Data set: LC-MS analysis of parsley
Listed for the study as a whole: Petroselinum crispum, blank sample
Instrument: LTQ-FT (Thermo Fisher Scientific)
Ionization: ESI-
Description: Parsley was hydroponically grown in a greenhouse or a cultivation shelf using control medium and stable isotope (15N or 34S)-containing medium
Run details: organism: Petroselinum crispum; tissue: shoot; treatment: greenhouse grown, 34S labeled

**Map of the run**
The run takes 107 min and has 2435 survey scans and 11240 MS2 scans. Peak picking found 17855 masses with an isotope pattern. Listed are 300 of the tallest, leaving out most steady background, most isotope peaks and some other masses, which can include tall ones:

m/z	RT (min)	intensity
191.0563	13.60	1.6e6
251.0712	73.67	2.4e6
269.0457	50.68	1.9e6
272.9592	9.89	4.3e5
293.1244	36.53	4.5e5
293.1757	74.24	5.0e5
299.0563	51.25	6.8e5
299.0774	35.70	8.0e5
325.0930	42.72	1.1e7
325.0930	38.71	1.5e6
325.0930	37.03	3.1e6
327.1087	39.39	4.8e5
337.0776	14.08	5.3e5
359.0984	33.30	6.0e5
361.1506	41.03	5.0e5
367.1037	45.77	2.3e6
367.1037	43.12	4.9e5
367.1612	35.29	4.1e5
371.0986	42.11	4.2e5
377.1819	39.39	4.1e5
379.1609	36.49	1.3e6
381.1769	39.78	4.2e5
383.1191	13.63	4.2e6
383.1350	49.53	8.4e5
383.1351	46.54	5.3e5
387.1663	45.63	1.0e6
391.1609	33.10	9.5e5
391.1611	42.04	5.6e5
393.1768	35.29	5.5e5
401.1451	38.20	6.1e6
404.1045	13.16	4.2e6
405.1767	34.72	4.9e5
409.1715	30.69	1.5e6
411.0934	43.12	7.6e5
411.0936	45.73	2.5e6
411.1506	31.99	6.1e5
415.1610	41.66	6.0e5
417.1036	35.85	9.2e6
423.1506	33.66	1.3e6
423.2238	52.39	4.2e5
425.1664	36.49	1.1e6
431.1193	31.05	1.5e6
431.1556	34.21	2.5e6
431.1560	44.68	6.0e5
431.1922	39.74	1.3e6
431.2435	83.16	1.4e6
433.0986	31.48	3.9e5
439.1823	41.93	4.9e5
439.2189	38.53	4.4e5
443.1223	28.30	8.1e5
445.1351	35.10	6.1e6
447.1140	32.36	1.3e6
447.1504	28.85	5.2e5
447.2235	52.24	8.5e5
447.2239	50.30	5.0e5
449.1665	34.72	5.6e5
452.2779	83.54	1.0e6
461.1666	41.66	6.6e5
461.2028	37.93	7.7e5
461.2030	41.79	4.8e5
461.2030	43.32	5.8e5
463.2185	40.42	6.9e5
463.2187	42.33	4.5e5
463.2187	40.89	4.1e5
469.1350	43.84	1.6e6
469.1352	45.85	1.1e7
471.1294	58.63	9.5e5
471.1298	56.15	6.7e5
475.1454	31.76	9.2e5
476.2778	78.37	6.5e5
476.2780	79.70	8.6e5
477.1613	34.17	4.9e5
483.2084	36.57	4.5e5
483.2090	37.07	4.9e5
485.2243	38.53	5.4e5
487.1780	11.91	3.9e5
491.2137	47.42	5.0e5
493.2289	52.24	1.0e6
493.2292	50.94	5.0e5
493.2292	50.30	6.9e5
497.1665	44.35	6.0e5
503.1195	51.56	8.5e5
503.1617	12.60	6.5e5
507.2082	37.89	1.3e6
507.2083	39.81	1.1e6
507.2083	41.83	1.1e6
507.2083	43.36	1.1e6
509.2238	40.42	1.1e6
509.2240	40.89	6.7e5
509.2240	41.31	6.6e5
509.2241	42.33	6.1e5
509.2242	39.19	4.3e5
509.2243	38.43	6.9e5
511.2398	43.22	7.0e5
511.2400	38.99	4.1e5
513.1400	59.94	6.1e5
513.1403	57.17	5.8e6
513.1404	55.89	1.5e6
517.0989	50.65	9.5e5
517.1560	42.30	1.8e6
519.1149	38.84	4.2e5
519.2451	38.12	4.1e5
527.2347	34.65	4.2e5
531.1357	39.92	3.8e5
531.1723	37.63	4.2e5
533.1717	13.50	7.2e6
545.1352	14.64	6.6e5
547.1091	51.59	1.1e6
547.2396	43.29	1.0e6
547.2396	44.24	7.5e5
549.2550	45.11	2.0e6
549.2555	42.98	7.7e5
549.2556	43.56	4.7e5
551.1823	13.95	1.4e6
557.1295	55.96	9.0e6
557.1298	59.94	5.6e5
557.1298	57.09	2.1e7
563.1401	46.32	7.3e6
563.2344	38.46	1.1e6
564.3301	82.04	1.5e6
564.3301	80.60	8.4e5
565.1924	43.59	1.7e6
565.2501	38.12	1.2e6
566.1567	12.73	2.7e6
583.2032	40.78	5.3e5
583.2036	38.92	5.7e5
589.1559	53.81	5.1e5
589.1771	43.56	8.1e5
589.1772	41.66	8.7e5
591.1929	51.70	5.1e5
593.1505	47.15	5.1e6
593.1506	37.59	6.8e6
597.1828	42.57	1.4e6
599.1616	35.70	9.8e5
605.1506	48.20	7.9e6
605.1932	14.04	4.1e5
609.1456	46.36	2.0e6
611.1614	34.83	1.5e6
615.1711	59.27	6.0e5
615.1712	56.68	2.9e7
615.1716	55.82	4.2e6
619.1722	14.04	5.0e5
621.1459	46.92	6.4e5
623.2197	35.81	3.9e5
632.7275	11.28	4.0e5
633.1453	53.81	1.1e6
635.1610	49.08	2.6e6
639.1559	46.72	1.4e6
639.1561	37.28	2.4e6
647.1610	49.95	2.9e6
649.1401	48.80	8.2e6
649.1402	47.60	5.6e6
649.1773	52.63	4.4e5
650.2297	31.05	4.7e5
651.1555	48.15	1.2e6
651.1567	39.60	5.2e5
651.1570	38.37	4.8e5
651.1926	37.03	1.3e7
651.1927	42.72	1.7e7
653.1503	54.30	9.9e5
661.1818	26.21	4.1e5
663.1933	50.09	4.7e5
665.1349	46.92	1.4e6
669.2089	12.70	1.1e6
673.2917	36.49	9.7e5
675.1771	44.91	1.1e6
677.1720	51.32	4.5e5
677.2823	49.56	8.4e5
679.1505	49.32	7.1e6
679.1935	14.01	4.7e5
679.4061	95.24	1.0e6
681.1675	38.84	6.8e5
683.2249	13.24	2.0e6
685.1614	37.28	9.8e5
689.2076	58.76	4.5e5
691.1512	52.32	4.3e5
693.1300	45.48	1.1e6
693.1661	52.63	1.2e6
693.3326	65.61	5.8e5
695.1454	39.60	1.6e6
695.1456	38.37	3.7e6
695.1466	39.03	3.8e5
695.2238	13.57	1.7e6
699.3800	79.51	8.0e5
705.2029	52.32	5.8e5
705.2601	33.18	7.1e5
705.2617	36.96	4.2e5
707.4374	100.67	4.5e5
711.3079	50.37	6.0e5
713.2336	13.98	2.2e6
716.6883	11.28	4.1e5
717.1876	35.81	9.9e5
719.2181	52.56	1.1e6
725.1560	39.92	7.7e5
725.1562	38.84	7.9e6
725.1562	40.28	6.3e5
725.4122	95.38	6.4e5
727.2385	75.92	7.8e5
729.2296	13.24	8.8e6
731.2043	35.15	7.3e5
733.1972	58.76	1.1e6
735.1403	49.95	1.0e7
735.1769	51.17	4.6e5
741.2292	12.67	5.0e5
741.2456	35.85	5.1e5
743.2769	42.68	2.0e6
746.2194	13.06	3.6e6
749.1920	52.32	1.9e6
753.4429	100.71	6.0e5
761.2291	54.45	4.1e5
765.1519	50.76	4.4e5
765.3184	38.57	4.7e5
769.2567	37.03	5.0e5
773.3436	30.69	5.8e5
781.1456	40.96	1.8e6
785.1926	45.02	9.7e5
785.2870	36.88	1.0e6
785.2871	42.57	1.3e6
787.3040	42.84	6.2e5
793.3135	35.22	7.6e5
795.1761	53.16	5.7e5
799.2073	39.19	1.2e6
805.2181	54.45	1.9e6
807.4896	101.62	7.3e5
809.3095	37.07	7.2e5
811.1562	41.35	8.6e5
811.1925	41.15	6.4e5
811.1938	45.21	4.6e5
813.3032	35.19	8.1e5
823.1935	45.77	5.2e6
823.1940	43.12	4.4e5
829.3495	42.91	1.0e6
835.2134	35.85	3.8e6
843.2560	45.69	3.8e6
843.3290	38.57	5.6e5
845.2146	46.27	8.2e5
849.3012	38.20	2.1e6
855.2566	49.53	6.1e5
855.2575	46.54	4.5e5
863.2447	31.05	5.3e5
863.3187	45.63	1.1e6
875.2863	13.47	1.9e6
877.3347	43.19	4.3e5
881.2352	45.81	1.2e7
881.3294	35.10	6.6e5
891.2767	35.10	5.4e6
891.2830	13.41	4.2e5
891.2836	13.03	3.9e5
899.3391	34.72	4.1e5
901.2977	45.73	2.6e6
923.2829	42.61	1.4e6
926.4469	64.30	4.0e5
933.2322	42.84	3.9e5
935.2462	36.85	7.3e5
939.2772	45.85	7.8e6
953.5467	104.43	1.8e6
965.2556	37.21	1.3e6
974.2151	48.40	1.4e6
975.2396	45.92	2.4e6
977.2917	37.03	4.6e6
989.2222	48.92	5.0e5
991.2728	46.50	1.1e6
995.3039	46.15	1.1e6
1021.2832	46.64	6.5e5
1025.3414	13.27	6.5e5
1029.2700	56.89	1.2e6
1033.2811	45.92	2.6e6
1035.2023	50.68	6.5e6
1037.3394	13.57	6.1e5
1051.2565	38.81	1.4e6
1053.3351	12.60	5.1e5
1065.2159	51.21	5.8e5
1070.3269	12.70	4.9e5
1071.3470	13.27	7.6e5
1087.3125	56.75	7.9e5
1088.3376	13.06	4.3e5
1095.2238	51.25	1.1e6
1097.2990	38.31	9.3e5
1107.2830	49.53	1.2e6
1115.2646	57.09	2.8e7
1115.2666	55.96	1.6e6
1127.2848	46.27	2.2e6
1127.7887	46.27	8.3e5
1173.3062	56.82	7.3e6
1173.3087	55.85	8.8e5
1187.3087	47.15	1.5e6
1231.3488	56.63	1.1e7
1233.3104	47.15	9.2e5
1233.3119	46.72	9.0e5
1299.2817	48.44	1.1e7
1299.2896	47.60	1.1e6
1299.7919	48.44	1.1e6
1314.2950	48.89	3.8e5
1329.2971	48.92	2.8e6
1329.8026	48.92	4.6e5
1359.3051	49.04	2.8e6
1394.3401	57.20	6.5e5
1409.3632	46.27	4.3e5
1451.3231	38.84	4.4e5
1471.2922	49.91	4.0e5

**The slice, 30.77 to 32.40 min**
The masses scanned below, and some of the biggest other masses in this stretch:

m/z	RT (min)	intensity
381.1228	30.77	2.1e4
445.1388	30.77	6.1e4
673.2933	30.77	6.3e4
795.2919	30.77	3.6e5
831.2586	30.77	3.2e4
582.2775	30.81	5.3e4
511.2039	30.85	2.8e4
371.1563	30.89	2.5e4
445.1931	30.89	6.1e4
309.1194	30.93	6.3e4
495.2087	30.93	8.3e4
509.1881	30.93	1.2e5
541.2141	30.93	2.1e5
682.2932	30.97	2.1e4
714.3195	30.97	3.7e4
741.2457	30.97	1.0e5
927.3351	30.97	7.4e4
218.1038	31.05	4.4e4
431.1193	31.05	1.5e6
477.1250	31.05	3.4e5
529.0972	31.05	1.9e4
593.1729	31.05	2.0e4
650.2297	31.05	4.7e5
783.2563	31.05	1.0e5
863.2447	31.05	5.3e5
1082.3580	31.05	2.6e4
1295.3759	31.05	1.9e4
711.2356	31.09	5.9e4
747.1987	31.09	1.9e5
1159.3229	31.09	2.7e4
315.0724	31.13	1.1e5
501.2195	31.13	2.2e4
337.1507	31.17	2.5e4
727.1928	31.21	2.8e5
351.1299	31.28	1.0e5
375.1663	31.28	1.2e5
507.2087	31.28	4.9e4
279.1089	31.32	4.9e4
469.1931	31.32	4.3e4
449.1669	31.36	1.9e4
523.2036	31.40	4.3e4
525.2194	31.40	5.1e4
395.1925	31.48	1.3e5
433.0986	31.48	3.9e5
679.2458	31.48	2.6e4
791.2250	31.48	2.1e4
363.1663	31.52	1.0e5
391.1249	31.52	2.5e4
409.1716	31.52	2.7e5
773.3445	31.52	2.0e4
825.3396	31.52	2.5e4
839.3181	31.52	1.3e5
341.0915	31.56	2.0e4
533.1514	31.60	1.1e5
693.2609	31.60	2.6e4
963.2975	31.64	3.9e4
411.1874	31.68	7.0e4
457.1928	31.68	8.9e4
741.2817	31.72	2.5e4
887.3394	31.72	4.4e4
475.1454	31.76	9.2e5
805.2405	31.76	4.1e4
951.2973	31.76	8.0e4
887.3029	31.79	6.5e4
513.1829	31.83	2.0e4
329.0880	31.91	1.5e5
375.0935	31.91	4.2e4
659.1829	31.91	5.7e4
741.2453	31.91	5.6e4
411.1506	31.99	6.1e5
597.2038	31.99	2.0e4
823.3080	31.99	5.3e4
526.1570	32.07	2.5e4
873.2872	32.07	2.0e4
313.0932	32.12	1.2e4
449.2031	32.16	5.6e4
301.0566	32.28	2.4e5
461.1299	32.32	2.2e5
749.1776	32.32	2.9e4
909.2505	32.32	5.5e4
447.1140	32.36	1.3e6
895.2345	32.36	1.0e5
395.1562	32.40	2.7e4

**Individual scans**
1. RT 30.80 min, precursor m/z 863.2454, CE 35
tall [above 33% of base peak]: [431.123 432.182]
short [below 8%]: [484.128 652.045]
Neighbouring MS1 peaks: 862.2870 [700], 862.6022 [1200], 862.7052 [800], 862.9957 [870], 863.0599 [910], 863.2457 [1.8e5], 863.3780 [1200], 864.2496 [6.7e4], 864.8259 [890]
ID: Ion formula probably C36H47O24-. This scan alone may not settle the call.

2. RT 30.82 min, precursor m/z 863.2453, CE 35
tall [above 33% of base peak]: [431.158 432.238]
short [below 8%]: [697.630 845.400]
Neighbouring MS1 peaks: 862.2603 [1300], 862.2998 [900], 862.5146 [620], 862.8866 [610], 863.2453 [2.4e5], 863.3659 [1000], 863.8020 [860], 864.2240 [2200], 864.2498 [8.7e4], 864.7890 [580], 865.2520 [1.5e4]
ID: Ion formula probably C36H47O24-. This scan alone may not settle the call.

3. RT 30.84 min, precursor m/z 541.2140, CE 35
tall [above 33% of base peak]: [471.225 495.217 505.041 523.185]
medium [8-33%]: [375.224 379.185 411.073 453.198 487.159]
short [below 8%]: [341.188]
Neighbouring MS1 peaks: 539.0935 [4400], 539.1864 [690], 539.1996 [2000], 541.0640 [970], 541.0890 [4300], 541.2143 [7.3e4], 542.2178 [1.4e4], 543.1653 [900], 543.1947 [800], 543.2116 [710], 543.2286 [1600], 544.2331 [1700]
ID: Ion formula probably C22H37O15-. This scan alone may not settle the call. Some main peaks are unassigned, so the spectrum may be mixed.

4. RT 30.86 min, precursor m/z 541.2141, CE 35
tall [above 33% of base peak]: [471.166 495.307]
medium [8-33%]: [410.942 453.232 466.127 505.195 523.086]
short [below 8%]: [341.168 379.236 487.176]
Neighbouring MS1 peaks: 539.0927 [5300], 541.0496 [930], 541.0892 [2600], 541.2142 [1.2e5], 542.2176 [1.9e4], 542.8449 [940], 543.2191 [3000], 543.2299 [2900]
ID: Ion formula probably C22H37O15-. This scan alone may not settle the call. Some main peaks are unassigned, so the spectrum may be mixed.

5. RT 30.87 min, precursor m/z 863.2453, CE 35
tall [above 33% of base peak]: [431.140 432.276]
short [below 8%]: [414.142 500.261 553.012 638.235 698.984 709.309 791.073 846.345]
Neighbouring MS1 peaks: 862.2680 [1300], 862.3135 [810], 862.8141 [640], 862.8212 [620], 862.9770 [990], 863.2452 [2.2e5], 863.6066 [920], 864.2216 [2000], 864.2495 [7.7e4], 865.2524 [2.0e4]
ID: Ion formula probably C36H47O24-. This scan alone may not settle the call.

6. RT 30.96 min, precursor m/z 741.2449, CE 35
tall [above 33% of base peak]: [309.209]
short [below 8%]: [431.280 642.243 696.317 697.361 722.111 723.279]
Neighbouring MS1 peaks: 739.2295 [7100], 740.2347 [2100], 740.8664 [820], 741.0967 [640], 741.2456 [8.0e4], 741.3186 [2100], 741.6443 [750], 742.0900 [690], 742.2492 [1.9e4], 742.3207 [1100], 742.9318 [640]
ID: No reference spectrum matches. Candidate ion formulas, none certain: C24H46N4O20P- 0.39.

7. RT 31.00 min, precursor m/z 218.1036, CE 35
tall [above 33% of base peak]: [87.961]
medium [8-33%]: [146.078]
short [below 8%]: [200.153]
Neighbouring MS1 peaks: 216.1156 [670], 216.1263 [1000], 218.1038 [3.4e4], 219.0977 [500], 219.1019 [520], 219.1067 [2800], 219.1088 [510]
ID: Ion formula probably C9H16NO5-. Some main peaks are unassigned, so the spectrum may be mixed.

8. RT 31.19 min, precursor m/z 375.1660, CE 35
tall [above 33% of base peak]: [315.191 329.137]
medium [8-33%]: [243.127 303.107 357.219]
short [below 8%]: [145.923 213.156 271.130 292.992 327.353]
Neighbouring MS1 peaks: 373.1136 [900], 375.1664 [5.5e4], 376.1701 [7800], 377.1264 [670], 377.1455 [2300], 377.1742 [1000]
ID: Ion formula probably C17H27O9-. This scan alone may not settle the call. Some main peaks are unassigned, so the spectrum may be mixed.

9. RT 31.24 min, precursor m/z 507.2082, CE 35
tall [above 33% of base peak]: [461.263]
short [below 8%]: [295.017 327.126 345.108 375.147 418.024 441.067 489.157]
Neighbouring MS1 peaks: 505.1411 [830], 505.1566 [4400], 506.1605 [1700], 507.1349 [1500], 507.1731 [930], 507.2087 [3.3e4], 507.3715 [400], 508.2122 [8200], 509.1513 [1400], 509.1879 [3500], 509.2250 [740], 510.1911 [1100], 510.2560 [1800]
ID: Ion formula probably C22H35O13-. This scan alone may not settle the call. Some main peaks are unassigned, so the spectrum may be mixed.

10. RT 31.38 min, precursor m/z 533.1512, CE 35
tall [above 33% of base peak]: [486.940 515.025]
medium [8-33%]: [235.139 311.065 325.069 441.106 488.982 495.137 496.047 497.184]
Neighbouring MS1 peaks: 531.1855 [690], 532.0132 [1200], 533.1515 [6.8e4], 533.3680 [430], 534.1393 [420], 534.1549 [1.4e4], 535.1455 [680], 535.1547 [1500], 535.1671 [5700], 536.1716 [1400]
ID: Ion formula probably C22H29O15-. Another ion of the same compound would help confirm this. Some main peaks are unassigned, so the spectrum may be mixed.

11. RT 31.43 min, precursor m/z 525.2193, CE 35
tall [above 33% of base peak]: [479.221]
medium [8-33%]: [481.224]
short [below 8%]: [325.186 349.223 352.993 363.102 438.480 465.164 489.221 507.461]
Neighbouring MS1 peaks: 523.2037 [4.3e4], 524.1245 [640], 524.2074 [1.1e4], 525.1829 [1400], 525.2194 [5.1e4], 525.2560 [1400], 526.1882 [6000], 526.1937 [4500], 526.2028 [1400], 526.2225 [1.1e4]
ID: Ion formula probably C22H37O14-.

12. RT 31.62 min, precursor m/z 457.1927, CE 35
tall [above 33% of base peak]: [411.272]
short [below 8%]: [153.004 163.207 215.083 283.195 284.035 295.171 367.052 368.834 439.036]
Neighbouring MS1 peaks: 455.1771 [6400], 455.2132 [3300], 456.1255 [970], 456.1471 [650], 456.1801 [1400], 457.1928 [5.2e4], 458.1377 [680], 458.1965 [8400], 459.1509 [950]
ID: Ion formula probably C18H33O13-. Another ion of the same compound would help confirm this. Some main peaks are unassigned, so the spectrum may be mixed.

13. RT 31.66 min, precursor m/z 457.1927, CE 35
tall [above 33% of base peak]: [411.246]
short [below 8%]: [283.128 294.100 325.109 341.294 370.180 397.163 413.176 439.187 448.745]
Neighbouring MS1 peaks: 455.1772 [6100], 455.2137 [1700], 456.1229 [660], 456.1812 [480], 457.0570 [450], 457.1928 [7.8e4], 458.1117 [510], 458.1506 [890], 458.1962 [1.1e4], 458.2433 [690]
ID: Ion formula probably C18H33O13-. Another ion of the same compound would help confirm this. Some main peaks are unassigned, so the spectrum may be mixed.

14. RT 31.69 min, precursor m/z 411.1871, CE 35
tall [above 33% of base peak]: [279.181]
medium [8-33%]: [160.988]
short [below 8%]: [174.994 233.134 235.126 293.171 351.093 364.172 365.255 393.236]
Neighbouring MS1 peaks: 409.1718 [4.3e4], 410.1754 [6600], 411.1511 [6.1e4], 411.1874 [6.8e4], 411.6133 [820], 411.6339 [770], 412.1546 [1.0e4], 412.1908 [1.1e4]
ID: Ion formula probably C17H31O11-. This scan alone may not settle the call. The spectrum may be mixed.
Annotated peaks: 279.181 C13H27O6-

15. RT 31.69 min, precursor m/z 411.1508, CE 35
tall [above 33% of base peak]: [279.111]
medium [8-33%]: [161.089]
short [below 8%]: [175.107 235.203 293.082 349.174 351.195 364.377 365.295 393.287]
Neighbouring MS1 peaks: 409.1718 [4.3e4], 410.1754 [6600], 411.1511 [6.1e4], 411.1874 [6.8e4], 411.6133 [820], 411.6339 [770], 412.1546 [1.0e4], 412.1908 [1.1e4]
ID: Ion formula probably C16H27O12-. The spectrum may be mixed.

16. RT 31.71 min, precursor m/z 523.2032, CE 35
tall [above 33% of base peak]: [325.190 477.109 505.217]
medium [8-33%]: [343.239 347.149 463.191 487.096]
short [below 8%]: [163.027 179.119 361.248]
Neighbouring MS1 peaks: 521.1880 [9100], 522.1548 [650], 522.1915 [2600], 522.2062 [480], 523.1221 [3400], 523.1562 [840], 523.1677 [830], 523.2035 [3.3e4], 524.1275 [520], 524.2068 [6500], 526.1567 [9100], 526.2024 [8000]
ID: Ion formula probably C22H35O14-. This scan alone may not settle the call. Some main peaks are unassigned, so the spectrum may be mixed.

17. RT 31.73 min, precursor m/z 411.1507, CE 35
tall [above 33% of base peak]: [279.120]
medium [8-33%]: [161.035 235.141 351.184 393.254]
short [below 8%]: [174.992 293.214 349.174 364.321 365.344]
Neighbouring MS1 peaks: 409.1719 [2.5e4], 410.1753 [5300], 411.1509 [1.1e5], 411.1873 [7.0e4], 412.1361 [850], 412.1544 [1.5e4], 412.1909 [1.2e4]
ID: Ion formula probably C16H27O12-. This scan alone may not settle the call. Some main peaks are unassigned, so the spectrum may be mixed.

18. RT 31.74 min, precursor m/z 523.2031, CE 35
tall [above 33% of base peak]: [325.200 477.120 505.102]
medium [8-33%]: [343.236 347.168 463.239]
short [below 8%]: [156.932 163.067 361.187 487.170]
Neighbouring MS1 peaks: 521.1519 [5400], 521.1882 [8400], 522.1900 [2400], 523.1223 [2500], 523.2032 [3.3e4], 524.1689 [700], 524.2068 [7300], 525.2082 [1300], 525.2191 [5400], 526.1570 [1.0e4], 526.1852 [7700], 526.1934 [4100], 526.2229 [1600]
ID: Ion formula probably C22H35O14-. This scan alone may not settle the call. Some main peaks are unassigned, so the spectrum may be mixed.

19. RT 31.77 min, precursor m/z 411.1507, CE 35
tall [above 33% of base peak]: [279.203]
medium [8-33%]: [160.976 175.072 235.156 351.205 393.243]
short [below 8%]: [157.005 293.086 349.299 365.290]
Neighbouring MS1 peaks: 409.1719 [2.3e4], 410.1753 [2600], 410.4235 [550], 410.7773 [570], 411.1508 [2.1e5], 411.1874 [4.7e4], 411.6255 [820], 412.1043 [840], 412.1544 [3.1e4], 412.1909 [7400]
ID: Ion formula probably C16H27O12-. This scan alone may not settle the call. Some main peaks are unassigned, so the spectrum may be mixed.

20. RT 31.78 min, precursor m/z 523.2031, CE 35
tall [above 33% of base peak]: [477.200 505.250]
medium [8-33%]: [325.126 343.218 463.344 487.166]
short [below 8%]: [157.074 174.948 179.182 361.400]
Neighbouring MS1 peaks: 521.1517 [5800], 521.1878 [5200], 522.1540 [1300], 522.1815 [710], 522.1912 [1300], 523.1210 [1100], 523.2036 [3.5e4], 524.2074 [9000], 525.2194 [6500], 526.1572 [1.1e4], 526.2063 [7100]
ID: Ion formula probably C22H35O14-.
Annotated peaks: 477.200 C21H33O12- loss of CH2O2

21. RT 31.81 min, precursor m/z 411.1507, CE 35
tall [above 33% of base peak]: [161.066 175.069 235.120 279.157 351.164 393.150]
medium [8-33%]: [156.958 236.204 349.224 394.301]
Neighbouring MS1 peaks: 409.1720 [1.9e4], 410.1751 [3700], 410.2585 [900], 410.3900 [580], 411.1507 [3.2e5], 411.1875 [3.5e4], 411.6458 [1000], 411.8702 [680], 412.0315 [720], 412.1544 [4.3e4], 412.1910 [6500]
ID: Ion formula probably C16H27O12-. This scan alone may not settle the call. Some main peaks are unassigned, so the spectrum may be mixed.

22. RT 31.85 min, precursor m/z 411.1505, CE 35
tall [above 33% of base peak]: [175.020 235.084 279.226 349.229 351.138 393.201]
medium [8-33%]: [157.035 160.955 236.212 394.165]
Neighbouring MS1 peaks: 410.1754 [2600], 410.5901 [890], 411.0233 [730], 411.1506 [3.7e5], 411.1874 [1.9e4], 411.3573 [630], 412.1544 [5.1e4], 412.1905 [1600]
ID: Ion formula probably C16H27O12-. This scan alone may not settle the call. Some main peaks are unassigned, so the spectrum may be mixed.

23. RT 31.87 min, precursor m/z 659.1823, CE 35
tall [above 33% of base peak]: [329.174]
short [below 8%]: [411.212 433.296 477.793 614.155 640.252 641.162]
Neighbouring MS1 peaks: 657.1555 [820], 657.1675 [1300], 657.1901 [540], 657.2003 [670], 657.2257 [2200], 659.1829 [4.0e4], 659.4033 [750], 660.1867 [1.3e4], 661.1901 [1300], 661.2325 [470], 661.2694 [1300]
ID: Ion formula probably C28H35O18-. This scan alone may not settle the call.

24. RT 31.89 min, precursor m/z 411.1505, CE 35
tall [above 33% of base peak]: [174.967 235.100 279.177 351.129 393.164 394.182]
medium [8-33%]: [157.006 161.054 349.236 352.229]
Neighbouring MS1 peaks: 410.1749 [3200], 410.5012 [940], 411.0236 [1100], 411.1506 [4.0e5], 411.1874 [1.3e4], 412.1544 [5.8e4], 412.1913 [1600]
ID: Ion formula probably C16H27O12-. Some main peaks are unassigned, so the spectrum may be mixed.

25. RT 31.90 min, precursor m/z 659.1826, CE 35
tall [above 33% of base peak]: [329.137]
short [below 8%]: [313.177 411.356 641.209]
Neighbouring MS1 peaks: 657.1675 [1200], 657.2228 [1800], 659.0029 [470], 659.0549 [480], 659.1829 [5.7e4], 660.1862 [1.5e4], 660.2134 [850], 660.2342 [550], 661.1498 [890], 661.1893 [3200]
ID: Ion formula probably C28H35O18-. This scan alone may not settle the call.

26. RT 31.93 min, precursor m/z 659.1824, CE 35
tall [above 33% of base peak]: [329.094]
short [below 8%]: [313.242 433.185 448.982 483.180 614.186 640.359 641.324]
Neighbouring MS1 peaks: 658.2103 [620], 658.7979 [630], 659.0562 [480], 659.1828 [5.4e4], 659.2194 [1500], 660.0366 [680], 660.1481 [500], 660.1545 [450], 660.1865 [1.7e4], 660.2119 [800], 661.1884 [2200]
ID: Ion formula probably C28H35O18-. This scan alone may not settle the call. Some main peaks are unassigned, so the spectrum may be mixed.

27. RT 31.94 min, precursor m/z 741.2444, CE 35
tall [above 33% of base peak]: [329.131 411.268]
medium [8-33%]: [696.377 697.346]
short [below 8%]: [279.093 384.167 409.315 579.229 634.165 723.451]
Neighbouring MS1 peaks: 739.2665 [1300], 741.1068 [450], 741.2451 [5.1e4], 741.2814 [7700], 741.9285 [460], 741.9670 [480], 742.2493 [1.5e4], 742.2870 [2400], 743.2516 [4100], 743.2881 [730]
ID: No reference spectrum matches. Candidate ion formulas, none certain: C24H46N4O20P- 0.20.

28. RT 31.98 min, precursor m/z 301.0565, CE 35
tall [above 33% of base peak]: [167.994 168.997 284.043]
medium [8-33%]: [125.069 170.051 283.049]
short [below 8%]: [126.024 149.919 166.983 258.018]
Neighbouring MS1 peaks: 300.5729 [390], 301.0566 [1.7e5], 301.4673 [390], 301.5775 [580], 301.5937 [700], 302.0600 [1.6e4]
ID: Ion formula C12H13O9-; adduct and structure open. This scan alone may not settle the call. Some main peaks are unassigned, so the spectrum may be mixed.

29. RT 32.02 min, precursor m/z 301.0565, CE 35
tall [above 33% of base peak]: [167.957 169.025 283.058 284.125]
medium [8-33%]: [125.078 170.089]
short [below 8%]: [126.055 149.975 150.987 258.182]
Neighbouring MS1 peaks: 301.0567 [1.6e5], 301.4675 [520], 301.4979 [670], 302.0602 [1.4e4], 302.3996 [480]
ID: Ion formula C12H13O9-; adduct and structure open. This scan alone may not settle the call. Some main peaks are unassigned, so the spectrum may be mixed.

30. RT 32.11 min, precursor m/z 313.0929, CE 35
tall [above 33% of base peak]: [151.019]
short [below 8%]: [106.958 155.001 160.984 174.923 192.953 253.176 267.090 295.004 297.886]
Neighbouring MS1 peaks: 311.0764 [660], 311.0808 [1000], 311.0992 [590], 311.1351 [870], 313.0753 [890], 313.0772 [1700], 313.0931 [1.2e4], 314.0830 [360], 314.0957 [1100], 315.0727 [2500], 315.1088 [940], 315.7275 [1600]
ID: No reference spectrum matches. Candidate ion formulas, none certain: C14H17O8- 0.76. The first would be C14H18O8 as [M-H]-.

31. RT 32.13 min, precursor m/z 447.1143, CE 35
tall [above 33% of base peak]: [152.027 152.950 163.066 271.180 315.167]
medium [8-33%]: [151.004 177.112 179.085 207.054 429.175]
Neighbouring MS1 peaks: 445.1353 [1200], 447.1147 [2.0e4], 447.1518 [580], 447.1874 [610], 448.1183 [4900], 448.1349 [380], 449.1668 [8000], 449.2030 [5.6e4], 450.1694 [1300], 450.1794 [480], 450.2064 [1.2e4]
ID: Ion formula probably C18H23O13-. This scan alone may not settle the call. Some main peaks are unassigned, so the spectrum may be mixed.

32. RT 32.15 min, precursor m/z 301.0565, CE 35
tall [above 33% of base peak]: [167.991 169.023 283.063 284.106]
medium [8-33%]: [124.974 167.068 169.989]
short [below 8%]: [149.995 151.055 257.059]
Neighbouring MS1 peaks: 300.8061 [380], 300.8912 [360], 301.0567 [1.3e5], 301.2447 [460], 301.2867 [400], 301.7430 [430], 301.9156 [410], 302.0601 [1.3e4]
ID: Ion formula C12H13O9-; adduct and structure open. This scan alone may not settle the call. Some main peaks are unassigned, so the spectrum may be mixed.

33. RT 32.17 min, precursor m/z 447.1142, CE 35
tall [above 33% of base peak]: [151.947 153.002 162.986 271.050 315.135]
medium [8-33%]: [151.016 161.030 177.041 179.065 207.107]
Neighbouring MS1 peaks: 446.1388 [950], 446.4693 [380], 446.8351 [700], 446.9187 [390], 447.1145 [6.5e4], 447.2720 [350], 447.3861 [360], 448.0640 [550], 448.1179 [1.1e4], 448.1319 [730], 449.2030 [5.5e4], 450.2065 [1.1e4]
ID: Ion formula probably C18H23O13-. This scan alone may not settle the call. Some main peaks are unassigned, so the spectrum may be mixed.

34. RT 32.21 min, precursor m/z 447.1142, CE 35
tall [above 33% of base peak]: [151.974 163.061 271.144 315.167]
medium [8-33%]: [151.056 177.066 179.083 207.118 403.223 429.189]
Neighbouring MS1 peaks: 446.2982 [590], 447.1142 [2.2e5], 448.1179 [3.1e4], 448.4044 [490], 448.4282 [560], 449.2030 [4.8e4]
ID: Ion formula probably C18H23O13-. This scan alone may not settle the call. Some main peaks are unassigned, so the spectrum may be mixed.

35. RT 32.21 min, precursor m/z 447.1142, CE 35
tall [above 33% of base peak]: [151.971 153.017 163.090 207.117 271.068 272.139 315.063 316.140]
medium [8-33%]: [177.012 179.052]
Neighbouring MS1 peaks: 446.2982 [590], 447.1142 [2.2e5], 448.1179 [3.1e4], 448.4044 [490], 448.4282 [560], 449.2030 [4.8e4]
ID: Ion formula probably C18H23O13-. This scan alone may not settle the call. Some main peaks are unassigned, so the spectrum may be mixed.

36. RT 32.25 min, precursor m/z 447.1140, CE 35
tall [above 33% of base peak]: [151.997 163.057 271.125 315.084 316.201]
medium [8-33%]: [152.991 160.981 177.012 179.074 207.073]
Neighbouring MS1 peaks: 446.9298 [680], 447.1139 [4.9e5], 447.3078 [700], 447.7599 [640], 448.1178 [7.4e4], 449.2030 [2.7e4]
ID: Ion formula probably C18H23O13-. This scan alone may not settle the call. Some main peaks are unassigned, so the spectrum may be mixed.

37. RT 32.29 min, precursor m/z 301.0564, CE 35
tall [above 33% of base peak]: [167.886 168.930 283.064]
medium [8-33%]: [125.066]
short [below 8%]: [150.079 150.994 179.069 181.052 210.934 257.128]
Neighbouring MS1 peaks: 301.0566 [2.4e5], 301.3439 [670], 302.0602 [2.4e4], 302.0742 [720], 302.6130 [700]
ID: Reads as inorganic or metal-containing ion.

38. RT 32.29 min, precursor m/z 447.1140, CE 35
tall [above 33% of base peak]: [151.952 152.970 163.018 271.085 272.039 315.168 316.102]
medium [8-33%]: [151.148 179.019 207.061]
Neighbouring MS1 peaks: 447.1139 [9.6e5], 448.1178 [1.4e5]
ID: Ion formula probably C18H23O13-. This scan alone may not settle the call. Some main peaks are unassigned, so the spectrum may be mixed.

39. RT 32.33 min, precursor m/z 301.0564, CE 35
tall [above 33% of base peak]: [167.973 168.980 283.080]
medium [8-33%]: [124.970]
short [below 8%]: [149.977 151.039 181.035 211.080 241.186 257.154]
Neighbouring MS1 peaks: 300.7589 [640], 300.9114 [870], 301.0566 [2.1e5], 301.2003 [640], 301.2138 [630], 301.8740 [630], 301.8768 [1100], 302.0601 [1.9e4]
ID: Reads as inorganic or metal-containing ion.

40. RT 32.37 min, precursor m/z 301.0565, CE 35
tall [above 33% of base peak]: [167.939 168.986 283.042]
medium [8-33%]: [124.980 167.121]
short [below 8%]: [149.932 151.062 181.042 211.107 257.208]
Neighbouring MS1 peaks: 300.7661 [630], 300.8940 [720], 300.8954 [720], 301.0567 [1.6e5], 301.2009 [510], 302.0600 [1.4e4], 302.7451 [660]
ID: Ion formula C12H13O9-; adduct and structure open. This scan alone may not settle the call. Some main peaks are unassigned, so the spectrum may be mixed.

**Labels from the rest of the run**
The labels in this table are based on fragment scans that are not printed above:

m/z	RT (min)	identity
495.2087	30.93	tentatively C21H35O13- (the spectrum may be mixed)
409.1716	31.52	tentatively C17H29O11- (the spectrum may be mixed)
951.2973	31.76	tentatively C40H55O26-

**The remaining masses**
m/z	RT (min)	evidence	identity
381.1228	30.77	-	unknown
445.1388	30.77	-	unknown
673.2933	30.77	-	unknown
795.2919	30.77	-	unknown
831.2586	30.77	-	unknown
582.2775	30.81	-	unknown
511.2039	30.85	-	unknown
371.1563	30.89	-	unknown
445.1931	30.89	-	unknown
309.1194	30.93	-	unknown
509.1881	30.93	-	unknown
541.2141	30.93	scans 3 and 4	tentatively C22H37O15- (the spectrum may be mixed)
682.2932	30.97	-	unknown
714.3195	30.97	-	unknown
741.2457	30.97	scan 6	unknown
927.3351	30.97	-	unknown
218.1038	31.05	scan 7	tentatively C9H16NO5- (the spectrum may be mixed)
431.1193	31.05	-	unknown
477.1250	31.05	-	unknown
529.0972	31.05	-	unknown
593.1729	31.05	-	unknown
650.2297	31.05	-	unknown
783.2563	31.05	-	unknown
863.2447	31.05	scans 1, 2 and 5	tentatively C36H47O24-
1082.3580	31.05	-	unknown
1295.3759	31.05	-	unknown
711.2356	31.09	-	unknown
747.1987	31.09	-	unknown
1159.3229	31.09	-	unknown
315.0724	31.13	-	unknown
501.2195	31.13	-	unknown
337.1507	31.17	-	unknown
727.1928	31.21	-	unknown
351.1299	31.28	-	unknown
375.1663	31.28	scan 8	tentatively C17H27O9- (the spectrum may be mixed)
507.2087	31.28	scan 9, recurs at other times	tentatively C22H35O13- (the spectrum may be mixed) (perhaps background, or a peak's tail)
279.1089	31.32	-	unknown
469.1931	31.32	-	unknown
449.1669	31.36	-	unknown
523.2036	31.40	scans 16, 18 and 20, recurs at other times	tentatively C22H35O14- (the spectrum may be mixed) (perhaps background, or a peak's tail)
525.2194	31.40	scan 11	tentatively C22H37O14-
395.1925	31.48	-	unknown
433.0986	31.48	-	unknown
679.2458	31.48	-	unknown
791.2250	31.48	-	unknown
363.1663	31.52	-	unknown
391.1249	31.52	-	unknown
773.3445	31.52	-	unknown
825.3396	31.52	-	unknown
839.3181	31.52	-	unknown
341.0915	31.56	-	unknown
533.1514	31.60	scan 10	tentatively C22H29O15- (the spectrum may be mixed)
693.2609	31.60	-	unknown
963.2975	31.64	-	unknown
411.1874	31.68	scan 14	tentatively C17H31O11- (the spectrum may be mixed)
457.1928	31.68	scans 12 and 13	tentatively C18H33O13- (the spectrum may be mixed)
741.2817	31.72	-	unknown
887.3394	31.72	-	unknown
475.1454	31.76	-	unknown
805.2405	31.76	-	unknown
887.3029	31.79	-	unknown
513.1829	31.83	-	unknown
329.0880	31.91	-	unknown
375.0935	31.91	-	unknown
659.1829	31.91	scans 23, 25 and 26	tentatively C28H35O18-
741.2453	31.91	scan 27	unknown
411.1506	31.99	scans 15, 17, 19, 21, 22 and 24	tentatively C16H27O12- (the spectrum may be mixed)
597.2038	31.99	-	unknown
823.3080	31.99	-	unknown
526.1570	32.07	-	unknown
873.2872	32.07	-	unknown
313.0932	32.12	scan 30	unknown
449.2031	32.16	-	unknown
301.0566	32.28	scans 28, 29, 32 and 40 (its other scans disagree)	probably C12H13O9- (the spectrum may be mixed)
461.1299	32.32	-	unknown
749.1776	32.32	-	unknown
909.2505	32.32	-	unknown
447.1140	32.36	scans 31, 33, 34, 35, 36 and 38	tentatively C18H23O13- (the spectrum may be mixed)
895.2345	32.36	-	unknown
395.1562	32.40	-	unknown